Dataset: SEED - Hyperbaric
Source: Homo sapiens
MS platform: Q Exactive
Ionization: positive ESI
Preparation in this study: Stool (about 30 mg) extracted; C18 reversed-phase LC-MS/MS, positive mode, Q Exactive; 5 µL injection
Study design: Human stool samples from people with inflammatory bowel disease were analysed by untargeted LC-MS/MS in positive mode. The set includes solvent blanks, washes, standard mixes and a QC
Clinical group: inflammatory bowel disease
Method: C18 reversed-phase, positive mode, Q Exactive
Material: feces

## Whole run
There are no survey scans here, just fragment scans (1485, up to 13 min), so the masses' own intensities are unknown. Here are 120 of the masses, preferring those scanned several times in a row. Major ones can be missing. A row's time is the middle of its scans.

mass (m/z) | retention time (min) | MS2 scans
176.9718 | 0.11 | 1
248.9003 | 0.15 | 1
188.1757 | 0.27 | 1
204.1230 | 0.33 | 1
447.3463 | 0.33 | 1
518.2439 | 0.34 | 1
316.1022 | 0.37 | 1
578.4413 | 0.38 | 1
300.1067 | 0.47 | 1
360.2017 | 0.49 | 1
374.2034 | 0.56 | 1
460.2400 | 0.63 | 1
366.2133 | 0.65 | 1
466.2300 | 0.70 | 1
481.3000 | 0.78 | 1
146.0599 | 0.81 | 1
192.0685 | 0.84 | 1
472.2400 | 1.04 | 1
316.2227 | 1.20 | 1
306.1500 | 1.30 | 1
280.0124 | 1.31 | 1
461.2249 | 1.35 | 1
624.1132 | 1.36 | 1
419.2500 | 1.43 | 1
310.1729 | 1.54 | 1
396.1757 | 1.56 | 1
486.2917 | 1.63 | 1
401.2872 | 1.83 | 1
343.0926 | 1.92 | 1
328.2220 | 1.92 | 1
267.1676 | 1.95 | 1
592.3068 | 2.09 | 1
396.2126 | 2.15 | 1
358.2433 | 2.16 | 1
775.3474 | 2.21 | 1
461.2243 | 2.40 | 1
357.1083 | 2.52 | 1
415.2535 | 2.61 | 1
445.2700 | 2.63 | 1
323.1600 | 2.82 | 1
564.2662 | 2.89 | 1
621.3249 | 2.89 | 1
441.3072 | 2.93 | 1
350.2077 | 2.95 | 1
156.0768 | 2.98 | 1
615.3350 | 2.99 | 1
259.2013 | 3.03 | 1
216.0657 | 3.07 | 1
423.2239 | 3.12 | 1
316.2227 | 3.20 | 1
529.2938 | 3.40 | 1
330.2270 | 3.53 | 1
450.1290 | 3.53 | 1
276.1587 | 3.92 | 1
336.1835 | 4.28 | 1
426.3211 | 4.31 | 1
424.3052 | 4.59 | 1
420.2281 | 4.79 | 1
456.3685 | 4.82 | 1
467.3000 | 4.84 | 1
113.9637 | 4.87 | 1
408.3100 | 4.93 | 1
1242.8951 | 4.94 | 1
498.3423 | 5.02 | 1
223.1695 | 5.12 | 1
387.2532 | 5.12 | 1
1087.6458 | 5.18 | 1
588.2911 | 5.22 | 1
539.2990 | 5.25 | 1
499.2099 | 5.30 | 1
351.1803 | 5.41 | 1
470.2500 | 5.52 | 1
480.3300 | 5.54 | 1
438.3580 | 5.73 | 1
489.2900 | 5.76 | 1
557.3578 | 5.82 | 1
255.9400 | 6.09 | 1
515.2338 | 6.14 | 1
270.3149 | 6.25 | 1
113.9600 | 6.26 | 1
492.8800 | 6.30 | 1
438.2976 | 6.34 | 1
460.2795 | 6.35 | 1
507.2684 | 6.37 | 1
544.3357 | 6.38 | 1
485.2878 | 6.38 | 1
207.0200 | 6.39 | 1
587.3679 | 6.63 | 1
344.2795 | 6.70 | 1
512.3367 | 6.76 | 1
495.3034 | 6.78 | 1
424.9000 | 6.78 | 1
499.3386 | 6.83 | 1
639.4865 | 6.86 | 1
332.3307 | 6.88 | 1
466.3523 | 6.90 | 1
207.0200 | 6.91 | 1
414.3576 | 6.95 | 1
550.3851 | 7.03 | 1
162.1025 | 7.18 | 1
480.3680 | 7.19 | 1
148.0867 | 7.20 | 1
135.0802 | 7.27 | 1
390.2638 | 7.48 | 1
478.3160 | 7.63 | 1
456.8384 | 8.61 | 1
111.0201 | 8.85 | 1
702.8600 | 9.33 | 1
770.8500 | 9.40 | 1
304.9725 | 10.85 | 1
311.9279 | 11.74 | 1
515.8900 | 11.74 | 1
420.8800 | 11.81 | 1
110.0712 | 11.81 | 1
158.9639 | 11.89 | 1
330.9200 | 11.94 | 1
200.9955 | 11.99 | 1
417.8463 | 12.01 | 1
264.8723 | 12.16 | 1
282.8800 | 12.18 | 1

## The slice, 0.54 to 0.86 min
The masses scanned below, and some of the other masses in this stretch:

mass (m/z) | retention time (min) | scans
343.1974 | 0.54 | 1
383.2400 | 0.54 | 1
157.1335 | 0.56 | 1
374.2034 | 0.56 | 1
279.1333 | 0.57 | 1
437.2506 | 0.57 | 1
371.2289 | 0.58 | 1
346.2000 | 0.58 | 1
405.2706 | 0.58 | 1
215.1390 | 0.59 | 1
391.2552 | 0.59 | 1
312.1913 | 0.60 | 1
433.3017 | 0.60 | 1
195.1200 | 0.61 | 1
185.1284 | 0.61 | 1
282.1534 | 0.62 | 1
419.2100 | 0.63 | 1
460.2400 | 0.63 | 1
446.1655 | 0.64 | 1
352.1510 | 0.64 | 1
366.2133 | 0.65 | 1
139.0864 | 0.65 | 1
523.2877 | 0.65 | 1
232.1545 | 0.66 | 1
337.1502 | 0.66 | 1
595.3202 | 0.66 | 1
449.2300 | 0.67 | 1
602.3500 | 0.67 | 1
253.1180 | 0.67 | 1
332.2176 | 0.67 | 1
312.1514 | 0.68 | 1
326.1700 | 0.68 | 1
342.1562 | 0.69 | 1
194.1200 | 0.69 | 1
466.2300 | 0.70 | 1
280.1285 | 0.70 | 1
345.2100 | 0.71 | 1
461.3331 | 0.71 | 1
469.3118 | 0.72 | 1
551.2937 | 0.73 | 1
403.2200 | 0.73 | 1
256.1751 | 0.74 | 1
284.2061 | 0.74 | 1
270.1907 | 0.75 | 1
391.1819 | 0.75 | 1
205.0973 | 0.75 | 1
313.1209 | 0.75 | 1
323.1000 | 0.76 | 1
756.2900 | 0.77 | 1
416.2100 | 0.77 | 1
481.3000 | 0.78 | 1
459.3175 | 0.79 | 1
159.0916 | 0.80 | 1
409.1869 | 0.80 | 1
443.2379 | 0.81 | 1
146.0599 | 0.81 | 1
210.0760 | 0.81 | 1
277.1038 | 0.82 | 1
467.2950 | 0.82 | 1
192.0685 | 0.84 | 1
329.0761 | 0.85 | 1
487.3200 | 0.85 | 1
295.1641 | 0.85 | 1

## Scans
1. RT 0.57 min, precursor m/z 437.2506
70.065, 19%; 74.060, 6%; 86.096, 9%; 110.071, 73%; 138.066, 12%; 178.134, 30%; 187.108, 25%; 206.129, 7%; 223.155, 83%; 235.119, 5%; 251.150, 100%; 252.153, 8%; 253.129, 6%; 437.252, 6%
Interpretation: Ion C20H33N6O5+, likely [M+H]+ of C20H32N6O5; structure open.
Chance of each structure for C20H32N6O5 [M+H]+:
CCC(C)C(NC(=O)C(N)Cc1cnc[nH]1)C(=O)N1CCCC1C(=O)NC(C)C(=O)O (in silico): 0.09
CC(C)CC(NC(=O)C(N)Cc1cnc[nH]1)C(=O)N1CCCC1C(=O)NC(C)C(=O)O (in silico): 0.04
something else: 0.87
Fragment ions:
m/z 70.065 C4H8N+
m/z 74.060 C3H8NO+
m/z 86.096 C5H12N+
m/z 110.071 C5H8N3+
m/z 138.066 C6H8N3O+
m/z 178.134 C10H16N3+
m/z 187.108 C8H15N2O3+
m/z 206.129 C11H16N3O+
m/z 223.155 C11H19N4O+
m/z 235.119 C11H15N4O2+
m/z 251.150 C12H19N4O2+ (C8H14N2O3 lost)
m/z 253.129 C11H17N4O3+ (C9H16N2O2 lost)
m/z 437.252 precursor

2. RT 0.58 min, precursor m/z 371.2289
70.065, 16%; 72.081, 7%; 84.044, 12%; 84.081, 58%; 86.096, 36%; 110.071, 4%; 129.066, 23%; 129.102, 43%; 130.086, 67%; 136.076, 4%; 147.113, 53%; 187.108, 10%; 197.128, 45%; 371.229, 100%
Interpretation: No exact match. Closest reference: PyroGlu-Pro-Lys, NCCCCC(NC(=O)C1CCCN1C(=O)C1CCC(=O)N1)C(=O)O ([M+H]+ 355.1976), shifted by +16.0313 (+CH4). Likely C17H30N4O5, observed as [M+H]+. The scaffold is a hypothesis.
Fragment ions:
m/z 70.065 C4H8N+
m/z 84.044 C4H6NO+
m/z 84.081 C5H10N+
m/z 86.096 C5H12N+
m/z 129.102 C6H13N2O+
m/z 130.086 C6H12NO2+
m/z 147.113 C6H15N2O2+
m/z 197.128 C10H17N2O2+ (C7H14N2O3 lost)
m/z 371.229 precursor

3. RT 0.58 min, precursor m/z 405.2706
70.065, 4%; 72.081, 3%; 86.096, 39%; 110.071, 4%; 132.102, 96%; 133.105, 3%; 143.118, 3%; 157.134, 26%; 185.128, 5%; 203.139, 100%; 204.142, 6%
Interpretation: Composition C18H37N4O6+; not identified further.
Fragment ions:
m/z 70.065 C4H8N+
m/z 86.096 C5H12N+
m/z 110.071 C5H8N3+
m/z 132.102 C6H14NO2+
m/z 157.134 C8H17N2O+
m/z 185.128 C9H17N2O2+
m/z 203.139 C9H19N2O3+

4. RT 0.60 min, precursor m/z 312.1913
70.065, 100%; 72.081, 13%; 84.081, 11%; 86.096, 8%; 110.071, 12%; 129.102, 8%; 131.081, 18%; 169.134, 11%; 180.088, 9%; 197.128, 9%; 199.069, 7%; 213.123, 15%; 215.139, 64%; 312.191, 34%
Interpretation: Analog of prolylprolyllysine (NCCCCC(NC(=O)C1CCCN1C(=O)C1CCCN1)C(=O)O); mass difference -29.0265, -CH3N. Ion C15H26N3O4+, neutral C15H25N3O4. Treat the relationship as a lead only.
Fragment ions:
m/z 70.065 C4H8N+
m/z 72.081 C4H10N+
m/z 84.081 C5H10N+
m/z 86.096 C5H12N+
m/z 110.071 C5H8N3+
m/z 129.102 C6H13N2O+ (C9H13NO3 lost)
m/z 197.128 C10H17N2O2+ (C5H9NO2 lost)
m/z 213.123 C10H17N2O3+ (C5H9NO lost)
m/z 215.139 C10H19N2O3+ (C5H7NO lost)
m/z 312.191 precursor

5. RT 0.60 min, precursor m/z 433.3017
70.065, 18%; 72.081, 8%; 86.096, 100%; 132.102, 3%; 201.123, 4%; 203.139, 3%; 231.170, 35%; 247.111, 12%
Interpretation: Ion C20H41N4O6+, likely [M+NH4]+ of C20H37N3O6; structure open.
Fragment ions:
m/z 70.065 C4H8N+
m/z 72.081 C4H10N+
m/z 86.096 C5H12N+
m/z 201.123 C9H17N2O3+
m/z 231.170 C11H23N2O3+

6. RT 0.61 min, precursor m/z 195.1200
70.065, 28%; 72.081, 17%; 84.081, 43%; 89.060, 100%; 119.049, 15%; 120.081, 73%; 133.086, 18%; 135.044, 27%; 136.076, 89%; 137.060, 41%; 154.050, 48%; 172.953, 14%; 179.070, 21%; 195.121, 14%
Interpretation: By mass alone: 84.081 C5H10N+, 72.081 C4H10N+, 70.065 C4H8N+.

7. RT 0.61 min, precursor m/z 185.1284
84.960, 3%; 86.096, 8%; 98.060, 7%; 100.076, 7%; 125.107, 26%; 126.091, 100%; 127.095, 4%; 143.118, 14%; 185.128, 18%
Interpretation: Composition C9H17N2O2+; not identified further.
Fragment ions:
m/z 86.096 C5H12N+ (C4H5NO2 lost)
m/z 98.060 C5H8NO+ (C4H9NO lost)
m/z 100.076 C5H10NO+ (C4H7NO lost)
m/z 125.107 C7H13N2+ (C2H4O2 lost)
m/z 126.091 C7H12NO+ (C2H5NO lost)
m/z 143.118 C7H15N2O+ (C2H2O lost)
m/z 185.128 precursor

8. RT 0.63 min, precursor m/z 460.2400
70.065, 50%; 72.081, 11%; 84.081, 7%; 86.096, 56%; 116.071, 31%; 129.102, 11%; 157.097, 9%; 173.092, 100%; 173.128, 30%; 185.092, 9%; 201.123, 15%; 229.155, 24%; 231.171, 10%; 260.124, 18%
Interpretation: Appears at about the same time as scan 5, and the two masses fit one molecule, C20H37N3O6, as [M+NH4]+ there and [M+2Na-H]+ here. Without that clue: Ion C19H34N5O8+, likely [M+H]+ of C19H33N5O8; structure open.
Fragment ions:
m/z 70.065 C4H8N+
m/z 72.081 C4H10N+
m/z 84.081 C5H10N+
m/z 86.096 C5H12N+
m/z 116.071 C5H10NO2+
m/z 129.102 C6H13N2O+
m/z 157.097 C7H13N2O2+
m/z 173.092 C7H13N2O3+
m/z 173.128 C8H17N2O2+
m/z 185.092 C8H13N2O3+
m/z 201.123 C9H17N2O3+
m/z 229.155 C11H21N2O3+
m/z 231.171 C11H23N2O3+
m/z 260.124 C10H18N3O5+

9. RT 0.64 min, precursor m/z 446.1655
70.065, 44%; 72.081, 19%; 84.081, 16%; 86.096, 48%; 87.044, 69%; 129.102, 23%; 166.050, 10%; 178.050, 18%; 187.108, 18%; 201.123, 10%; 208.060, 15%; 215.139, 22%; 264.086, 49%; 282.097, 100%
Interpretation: Ion formula probably C19H28NO11+.
Fragment ions:
m/z 70.065 C4H8N+
m/z 72.081 C4H10N+
m/z 84.081 C5H10N+
m/z 86.096 C5H12N+
m/z 87.044 C4H7O2+
m/z 166.050 C8H8NO3+
m/z 178.050 C9H8NO3+
m/z 208.060 C10H10NO4+
m/z 264.086 C13H14NO5+ (C6H14O6 lost)
m/z 282.097 C13H16NO6+ (C6H12O5 lost)

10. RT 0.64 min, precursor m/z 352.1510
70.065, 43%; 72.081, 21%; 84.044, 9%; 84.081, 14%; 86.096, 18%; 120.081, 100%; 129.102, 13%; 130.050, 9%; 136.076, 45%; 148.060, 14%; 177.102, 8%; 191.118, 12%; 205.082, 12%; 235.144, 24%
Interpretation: Ion C16H22N3O6+, likely [M+H]+ of C16H21N3O6; structure open.
Chance of each structure for C16H21N3O6 [M+H]+:
Gly-Phe-Glu, NCC(=O)NC(Cc1ccccc1)C(=O)NC(CCC(=O)O)C(=O)O: 0.05
Phe-Gly-Glu, NC(Cc1ccccc1)C(=O)NCC(=O)NC(CCC(=O)O)C(=O)O: 0.05
something else: 0.90
Fragment ions:
m/z 70.065 C4H8N+
m/z 72.081 C4H10N+
m/z 84.044 C4H6NO+
m/z 84.081 C5H10N+
m/z 86.096 C5H12N+
m/z 120.081 C8H10N+
m/z 129.102 C6H13N2O+
m/z 130.050 C5H8NO3+
m/z 136.076 C8H10NO+
m/z 148.060 C5H10NO4+
m/z 177.102 C10H13N2O+ (C6H9NO5 lost)
m/z 191.118 C11H15N2O+ (C5H7NO5 lost)
m/z 205.082 C7H13N2O5+ (C9H9NO lost)
m/z 235.144 C13H19N2O2+ (C3H3NO4 lost)

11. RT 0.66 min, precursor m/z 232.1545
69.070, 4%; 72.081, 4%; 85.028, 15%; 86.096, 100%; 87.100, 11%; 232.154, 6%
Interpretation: Composition C11H22NO4+; not identified further.
Fragment ions:
m/z 85.028 C4H5O2+ (C7H17NO2 lost)
m/z 86.096 C5H12N+ (C6H10O4 lost)
m/z 232.154 precursor

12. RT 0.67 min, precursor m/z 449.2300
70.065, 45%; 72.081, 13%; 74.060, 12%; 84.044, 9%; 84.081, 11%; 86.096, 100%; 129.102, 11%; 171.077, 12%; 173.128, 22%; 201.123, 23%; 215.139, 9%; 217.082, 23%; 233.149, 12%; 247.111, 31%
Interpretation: By mass alone: 171.077 C7H11N2O3+, 129.102 C6H13N2O+, 86.096 C5H12N+, 84.081 C5H10N+, 84.044 C4H6NO+, 74.060 C3H8NO+, 72.081 C4H10N+, 70.065 C4H8N+. Ranked ion formulas (unconfirmed): C20H37N2O7S+, score 0.12.

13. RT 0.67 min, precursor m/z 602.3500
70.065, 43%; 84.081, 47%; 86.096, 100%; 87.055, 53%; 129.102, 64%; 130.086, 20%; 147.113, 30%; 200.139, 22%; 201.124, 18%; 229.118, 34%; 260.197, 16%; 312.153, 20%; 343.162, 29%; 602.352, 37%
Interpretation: Ion C26H48N7O9+, likely [M+H]+ of C26H47N7O9; structure open.
Fragment ions:
m/z 70.065 C4H8N+
m/z 84.081 C5H10N+
m/z 86.096 C5H12N+
m/z 87.055 C3H7N2O+
m/z 129.102 C6H13N2O+
m/z 130.086 C6H12NO2+
m/z 147.113 C6H15N2O2+
m/z 200.139 C9H18N3O2+
m/z 201.124 C9H17N2O3+
m/z 229.118 C10H17N2O4+
m/z 260.197 C12H26N3O3+
m/z 343.162 C14H23N4O6+
m/z 602.352 precursor

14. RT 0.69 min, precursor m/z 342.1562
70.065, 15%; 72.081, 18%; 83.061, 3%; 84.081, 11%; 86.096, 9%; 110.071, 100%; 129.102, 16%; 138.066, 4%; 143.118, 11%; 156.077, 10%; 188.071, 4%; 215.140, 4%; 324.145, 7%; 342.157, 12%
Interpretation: Formula C17H19N5O3, ion [M+H]+. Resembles His Trp from METLIN (c1[nH]c2ccccc2c1CC(NC(=O)C(N)Cc1c[nH]cn1)C(=O)O) but not peak for peak; possibly an isomer.
Fragment ions:
m/z 83.061 C4H7N2+
m/z 110.071 C5H8N3+
m/z 138.066 C6H8N3O+
m/z 156.077 C6H10N3O2+ (C11H10N2O lost)
m/z 188.071 C11H10NO2+ (C6H10N4O lost)
m/z 324.145 C17H18N5O2+ (H2O lost)
m/z 342.157 precursor

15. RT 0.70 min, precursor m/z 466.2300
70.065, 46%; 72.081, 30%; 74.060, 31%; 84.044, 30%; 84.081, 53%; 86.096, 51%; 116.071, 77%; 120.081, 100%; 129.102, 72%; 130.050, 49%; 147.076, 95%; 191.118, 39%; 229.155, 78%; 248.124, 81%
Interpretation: Ion C21H32N5O7+, likely [M+H]+ of C21H31N5O7; structure open. Class: Polypeptides.
Chance of each structure for C21H31N5O7 [M+H]+:
CC(N)C(=O)NC(Cc1ccccc1)C(=O)NC(C(=O)NC(CCC(N)=O)C(=O)O)C(C)O (in silico): 0.09
CC(NC(=O)C(N)Cc1ccccc1)C(=O)NC(C(=O)NC(CCC(N)=O)C(=O)O)C(C)O (in silico): 0.05
something else: 0.86
Fragment ions:
m/z 70.065 C4H8N+
m/z 72.081 C4H10N+
m/z 74.060 C3H8NO+
m/z 84.044 C4H6NO+
m/z 84.081 C5H10N+
m/z 86.096 C5H12N+
m/z 116.071 C5H10NO2+
m/z 120.081 C8H10N+
m/z 129.102 C6H13N2O+
m/z 130.050 C5H8NO3+
m/z 147.076 C5H11N2O3+
m/z 191.118 C11H15N2O+
m/z 229.155 C11H21N2O3+
m/z 248.124 C9H18N3O5+

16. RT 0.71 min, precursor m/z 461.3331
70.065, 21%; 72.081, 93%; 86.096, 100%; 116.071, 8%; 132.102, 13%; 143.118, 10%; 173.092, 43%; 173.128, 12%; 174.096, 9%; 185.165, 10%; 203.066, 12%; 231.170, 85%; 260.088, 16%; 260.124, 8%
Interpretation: Composition C22H45N4O6+; not identified further. Class: Carboxylic acids and derivatives.
Fragment ions:
m/z 70.065 C4H8N+
m/z 72.081 C4H10N+
m/z 86.096 C5H12N+
m/z 116.071 C5H10NO2+
m/z 132.102 C6H14NO2+
m/z 143.118 C7H15N2O+
m/z 173.092 C7H13N2O3+
m/z 173.128 C8H17N2O2+
m/z 185.165 C10H21N2O+
m/z 203.066 C7H11N2O5+
m/z 231.170 C11H23N2O3+
m/z 260.124 C10H18N3O5+

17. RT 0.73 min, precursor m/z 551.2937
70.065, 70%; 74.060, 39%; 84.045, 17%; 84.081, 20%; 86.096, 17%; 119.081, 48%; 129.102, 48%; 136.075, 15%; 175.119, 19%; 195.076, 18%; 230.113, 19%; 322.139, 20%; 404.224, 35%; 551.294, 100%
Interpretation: By mass alone: 129.102 C6H13N2O+, 119.081 C4H11N2O2+, 86.096 C5H12N+, 84.081 C5H10N+, 84.045 C4H6NO+, 74.060 C3H8NO+, 70.065 C4H8N+.

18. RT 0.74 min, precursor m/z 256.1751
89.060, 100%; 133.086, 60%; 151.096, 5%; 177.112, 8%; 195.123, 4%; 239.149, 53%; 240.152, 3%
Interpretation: Likely pentaethylene glycol, OCCOCCOCCOCCOCCO (C10H22O6, [M+NH4]+). Class: Organooxygen compounds.
Chance of each structure for C10H22O6 [M+NH4]+:
pentaethylene glycol, OCCOCCOCCOCCOCCO: 0.78
something else: 0.22
Fragment ions:
m/z 89.060 C4H9O2+ from *CCOCCO
m/z 133.086 C6H13O3+ from *CCOCCOCCO
m/z 151.096 C6H15O4+ from *OCCOCCOCCO
m/z 177.112 C8H17O4+ from *CCOCCOCCOCCO
m/z 239.149 C10H23O6+ (NH3 lost)

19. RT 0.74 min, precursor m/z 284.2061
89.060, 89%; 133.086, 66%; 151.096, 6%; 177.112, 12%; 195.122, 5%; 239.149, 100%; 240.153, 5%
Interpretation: Ion C12H30NO6+, likely [M+NH4]+ of C12H26O6; structure open.
Chance of each structure for C12H26O6 [M+NH4]+:
3,6,9,12,15-Pentaoxaheptadecan-1-ol, CCOCCOCCOCCOCCOCCO: 0.54
something else: 0.46
Fragment ions:
m/z 89.060 C4H9O2+
m/z 133.086 C6H13O3+
m/z 151.096 C6H15O4+ (C6H15NO2 lost)
m/z 195.122 C8H19O5+ (C4H11NO lost)
m/z 239.149 C10H23O6+ (C2H7N lost)

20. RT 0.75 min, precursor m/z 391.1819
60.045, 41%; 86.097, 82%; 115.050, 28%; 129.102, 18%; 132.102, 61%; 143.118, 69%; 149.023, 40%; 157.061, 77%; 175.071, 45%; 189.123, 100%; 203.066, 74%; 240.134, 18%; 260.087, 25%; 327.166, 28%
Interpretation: Ion C15H27N4O8+, likely [M+H]+ of C15H26N4O8; structure open. Class: Polypeptides.
Chance of each structure for C15H26N4O8 [M+H]+:
CC(C)CC(NC(=O)CNC(=O)C(CC(=O)O)NC(=O)C(N)CO)C(=O)O (in silico): 0.12
CCC(C)C(NC(=O)CNC(=O)C(CC(=O)O)NC(=O)C(N)CO)C(=O)O (in silico): 0.05
something else: 0.83
Fragment ions:
m/z 60.045 C2H6NO+
m/z 86.097 C5H12N+
m/z 115.050 C4H7N2O2+
m/z 129.102 C6H13N2O+
m/z 132.102 C6H14NO2+
m/z 143.118 C7H15N2O+
m/z 149.023 C8H5O3+
m/z 157.061 C6H9N2O3+
m/z 175.071 C6H11N2O4+
m/z 189.123 C8H17N2O3+
m/z 203.066 C7H11N2O5+ (C8H16N2O3 lost)
m/z 240.134 C11H18N3O3+ (C4H9NO5 lost)
m/z 260.087 C9H14N3O6+ (C6H13NO2 lost)
m/z 327.166 C14H23N4O5+ (CH2O2 + H2O lost)

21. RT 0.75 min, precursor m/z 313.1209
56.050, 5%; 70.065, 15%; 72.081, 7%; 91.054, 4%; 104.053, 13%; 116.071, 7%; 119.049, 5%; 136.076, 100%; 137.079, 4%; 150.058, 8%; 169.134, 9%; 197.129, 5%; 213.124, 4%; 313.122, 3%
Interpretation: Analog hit: H-Phe-Met-OH | CSCCC(NC(=O)C(N)Cc1ccccc1)C(=O)O | [M+H]+ | delta +15.9949 | +O. Formula C14H20N2O4S, [M+H]+. The scaffold is a hypothesis.
Fragment ions:
m/z 56.050 C3H6N+
m/z 70.065 C4H8N+
m/z 72.081 C4H10N+
m/z 104.053 C4H10NS+
m/z 119.049 C8H7O+ (C6H14N2O3S lost)
m/z 136.076 C8H10NO+ (C6H11NO3S lost)
m/z 150.058 C5H12NO2S+ (C9H9NO2 lost)
m/z 313.122 precursor

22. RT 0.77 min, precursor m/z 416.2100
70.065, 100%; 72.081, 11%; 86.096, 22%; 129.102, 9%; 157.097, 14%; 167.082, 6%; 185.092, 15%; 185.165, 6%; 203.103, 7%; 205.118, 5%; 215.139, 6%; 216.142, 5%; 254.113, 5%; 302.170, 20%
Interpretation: By mass alone: 167.082 C8H11N2O2+, 157.097 C7H13N2O2+, 129.102 C6H13N2O+, 86.096 C5H12N+, 72.081 C4H10N+, 70.065 C4H8N+.

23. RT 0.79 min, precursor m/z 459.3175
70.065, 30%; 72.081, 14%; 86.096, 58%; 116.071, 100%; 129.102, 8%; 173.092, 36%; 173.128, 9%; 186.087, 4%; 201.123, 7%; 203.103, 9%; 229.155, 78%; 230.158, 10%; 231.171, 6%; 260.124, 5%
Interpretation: Ion formula probably C22H43N4O6+. The call may need more than this one scan.
Fragment ions:
m/z 70.065 C4H8N+
m/z 72.081 C4H10N+
m/z 86.096 C5H12N+
m/z 116.071 C5H10NO2+
m/z 129.102 C6H13N2O+
m/z 173.092 C7H13N2O3+
m/z 173.128 C8H17N2O2+
m/z 201.123 C9H17N2O3+
m/z 203.103 C8H15N2O4+
m/z 229.155 C11H21N2O3+
m/z 231.171 C11H23N2O3+
m/z 260.124 C10H18N3O5+ (C12H25NO lost)

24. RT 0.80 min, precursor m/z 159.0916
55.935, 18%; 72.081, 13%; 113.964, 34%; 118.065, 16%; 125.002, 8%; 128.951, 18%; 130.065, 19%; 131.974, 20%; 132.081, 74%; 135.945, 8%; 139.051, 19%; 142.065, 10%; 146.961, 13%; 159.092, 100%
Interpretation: Composition C10H11N2+; not identified further.

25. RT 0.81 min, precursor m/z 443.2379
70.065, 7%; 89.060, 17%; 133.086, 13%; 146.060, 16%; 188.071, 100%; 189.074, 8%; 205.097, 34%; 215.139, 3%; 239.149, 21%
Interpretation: By mass alone: 133.086 C6H13O3+, 89.060 C4H9O2+, 70.065 C4H8N+. Ranked ion formulas (unconfirmed): C21H35N2O8+, score 0.41.

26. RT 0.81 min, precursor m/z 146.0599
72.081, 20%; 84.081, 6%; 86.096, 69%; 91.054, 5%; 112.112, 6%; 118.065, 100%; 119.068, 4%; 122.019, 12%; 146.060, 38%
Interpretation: Composition C9H8NO+; not identified further. This scan alone may not settle the call.

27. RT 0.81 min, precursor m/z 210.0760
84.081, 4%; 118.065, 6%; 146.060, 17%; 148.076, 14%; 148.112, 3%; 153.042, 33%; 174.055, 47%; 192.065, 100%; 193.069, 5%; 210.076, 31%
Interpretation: Ion C10H12NO4+, likely [M+H]+ of C10H11NO4; structure open.
Chance of each structure for C10H11NO4 [M+H]+:
CC(=O)CNc1cc(C(=O)O)ccc1O: 0.24
something else: 0.76
Fragment ions:
m/z 118.065 C8H8N+ (C2H4O4 lost)
m/z 146.060 C9H8NO+ (CH2O2 + H2O lost)
m/z 148.076 C9H10NO+ (CH2O3 lost)
m/z 153.042 C7H7NO3+•
m/z 174.055 C10H8NO2+ (2 H2O lost)
m/z 192.065 C10H10NO3+ (H2O lost)
m/z 210.076 precursor

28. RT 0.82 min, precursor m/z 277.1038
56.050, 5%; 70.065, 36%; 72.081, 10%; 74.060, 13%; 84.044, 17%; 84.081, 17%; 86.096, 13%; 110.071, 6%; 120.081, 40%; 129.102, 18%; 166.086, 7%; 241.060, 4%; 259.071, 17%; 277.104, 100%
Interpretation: Comes out with scan 18, and the two masses fit one molecule, C10H22O6, as [M+NH4]+ there and [M+K]+ here. Going by this scan only: By mass alone: 129.102 C6H13N2O+, 110.071 C5H8N3+, 86.096 C5H12N+, 84.081 C5H10N+, 84.044 C4H6NO+, 74.060 C3H8NO+, 72.081 C4H10N+, 70.065 C4H8N+, 56.050 C3H6N+. Ranked ion formulas (unconfirmed): C11H21N2O2S2+, score 0.14; C11H13N6O3+, score 0.12.

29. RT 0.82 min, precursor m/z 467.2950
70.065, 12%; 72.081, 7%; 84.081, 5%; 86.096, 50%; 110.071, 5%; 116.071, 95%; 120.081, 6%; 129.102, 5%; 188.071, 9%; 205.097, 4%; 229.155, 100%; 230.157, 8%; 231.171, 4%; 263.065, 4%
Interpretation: By mass alone: 120.081 C8H10N+, 116.071 C5H10NO2+, 86.096 C5H12N+, 84.081 C5H10N+, 72.081 C4H10N+, 70.065 C4H8N+. Ranked ion formulas (unconfirmed): C21H43N2O9+, score 0.08.

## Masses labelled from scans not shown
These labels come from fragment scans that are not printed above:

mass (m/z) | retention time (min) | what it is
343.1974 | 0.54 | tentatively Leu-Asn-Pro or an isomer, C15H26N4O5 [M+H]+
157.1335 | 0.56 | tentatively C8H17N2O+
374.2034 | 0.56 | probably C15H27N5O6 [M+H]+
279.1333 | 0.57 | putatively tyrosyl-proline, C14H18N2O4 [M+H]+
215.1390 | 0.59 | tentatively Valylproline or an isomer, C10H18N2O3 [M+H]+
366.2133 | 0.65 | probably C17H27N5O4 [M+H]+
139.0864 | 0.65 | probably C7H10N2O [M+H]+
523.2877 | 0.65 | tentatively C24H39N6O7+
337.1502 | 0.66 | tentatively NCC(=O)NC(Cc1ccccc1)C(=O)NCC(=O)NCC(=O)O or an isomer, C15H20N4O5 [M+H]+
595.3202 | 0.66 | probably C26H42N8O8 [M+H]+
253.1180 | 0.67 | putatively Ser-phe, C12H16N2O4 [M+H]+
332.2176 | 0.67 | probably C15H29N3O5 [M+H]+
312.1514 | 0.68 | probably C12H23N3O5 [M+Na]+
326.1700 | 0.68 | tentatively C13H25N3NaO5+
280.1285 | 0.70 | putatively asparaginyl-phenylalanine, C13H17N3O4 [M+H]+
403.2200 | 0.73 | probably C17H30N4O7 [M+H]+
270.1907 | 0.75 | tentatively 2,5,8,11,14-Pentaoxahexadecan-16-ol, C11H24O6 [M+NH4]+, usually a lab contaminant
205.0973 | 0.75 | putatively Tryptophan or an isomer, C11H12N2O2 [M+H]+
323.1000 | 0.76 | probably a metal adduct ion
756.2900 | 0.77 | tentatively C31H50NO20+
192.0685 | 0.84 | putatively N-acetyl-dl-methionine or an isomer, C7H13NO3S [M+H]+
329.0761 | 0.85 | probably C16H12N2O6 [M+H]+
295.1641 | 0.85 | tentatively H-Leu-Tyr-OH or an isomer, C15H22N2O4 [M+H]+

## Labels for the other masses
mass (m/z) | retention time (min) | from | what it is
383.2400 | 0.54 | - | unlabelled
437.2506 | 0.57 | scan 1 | probably C20H32N6O5 [M+H]+
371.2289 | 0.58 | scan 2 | probably C17H30N4O5 [M+H]+
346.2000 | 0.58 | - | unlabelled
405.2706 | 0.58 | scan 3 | C18H37N4O6+
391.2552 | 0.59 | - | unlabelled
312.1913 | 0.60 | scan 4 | C15H26N3O4+
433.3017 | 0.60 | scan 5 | probably C20H37N3O6 [M+NH4]+
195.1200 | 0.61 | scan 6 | unlabelled
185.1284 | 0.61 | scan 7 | C9H17N2O2+
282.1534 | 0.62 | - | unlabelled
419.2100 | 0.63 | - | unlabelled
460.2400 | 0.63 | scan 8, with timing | probably C19H33N5O8 [M+H]+, though it may just be [M+2Na-H]+ of the molecule that gives 433.3017 (C20H37N3O6)
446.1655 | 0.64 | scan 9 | tentatively C19H28NO11+
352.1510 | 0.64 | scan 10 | probably C16H21N3O6 [M+H]+
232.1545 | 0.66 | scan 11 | C11H22NO4+
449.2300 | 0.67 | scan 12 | unlabelled
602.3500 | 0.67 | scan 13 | probably C26H47N7O9 [M+H]+
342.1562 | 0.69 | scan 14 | tentatively His Trp from METLIN or an isomer, C17H19N5O3 [M+H]+
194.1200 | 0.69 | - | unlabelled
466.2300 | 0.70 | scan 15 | probably C21H31N5O7 [M+H]+
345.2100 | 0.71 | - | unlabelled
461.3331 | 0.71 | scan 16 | C22H45N4O6+
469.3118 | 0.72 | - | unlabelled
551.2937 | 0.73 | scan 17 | unlabelled
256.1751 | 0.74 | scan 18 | likely pentaethylene glycol, C10H22O6 [M+NH4]+, usually a lab contaminant
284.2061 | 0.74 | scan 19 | probably C12H26O6 [M+NH4]+
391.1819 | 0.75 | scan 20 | probably C15H26N4O8 [M+H]+
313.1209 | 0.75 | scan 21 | probably C14H20N2O4S [M+H]+
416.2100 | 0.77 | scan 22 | unlabelled
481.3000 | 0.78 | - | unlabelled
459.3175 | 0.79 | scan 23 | tentatively C22H43N4O6+
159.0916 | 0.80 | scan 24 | probably C10H11N2+
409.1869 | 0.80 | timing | probably [2M+H]+ of the molecule that gives 205.0973 (putatively Tryptophan or an isomer)
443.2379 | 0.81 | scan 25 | unlabelled
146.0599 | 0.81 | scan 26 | probably C9H8NO+
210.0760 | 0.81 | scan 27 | probably C10H11NO4 [M+H]+
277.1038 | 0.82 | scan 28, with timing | probably [M+K]+ of the molecule that gives 256.1751 (likely pentaethylene glycol), usually a lab contaminant
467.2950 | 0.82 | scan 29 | unlabelled
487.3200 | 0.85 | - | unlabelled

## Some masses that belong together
- At 0.74 min, 2 masses probably come from one molecule, likely pentaethylene glycol (C10H22O6), usually a lab contaminant: 256.1751 [M+NH4]+ and 277.1038 [M+K]+.
- At 0.75 min, 2 masses probably come from one molecule, putatively Tryptophan or an isomer (C11H12N2O2): 205.0973 [M+H]+ and 409.1869 [2M+H]+.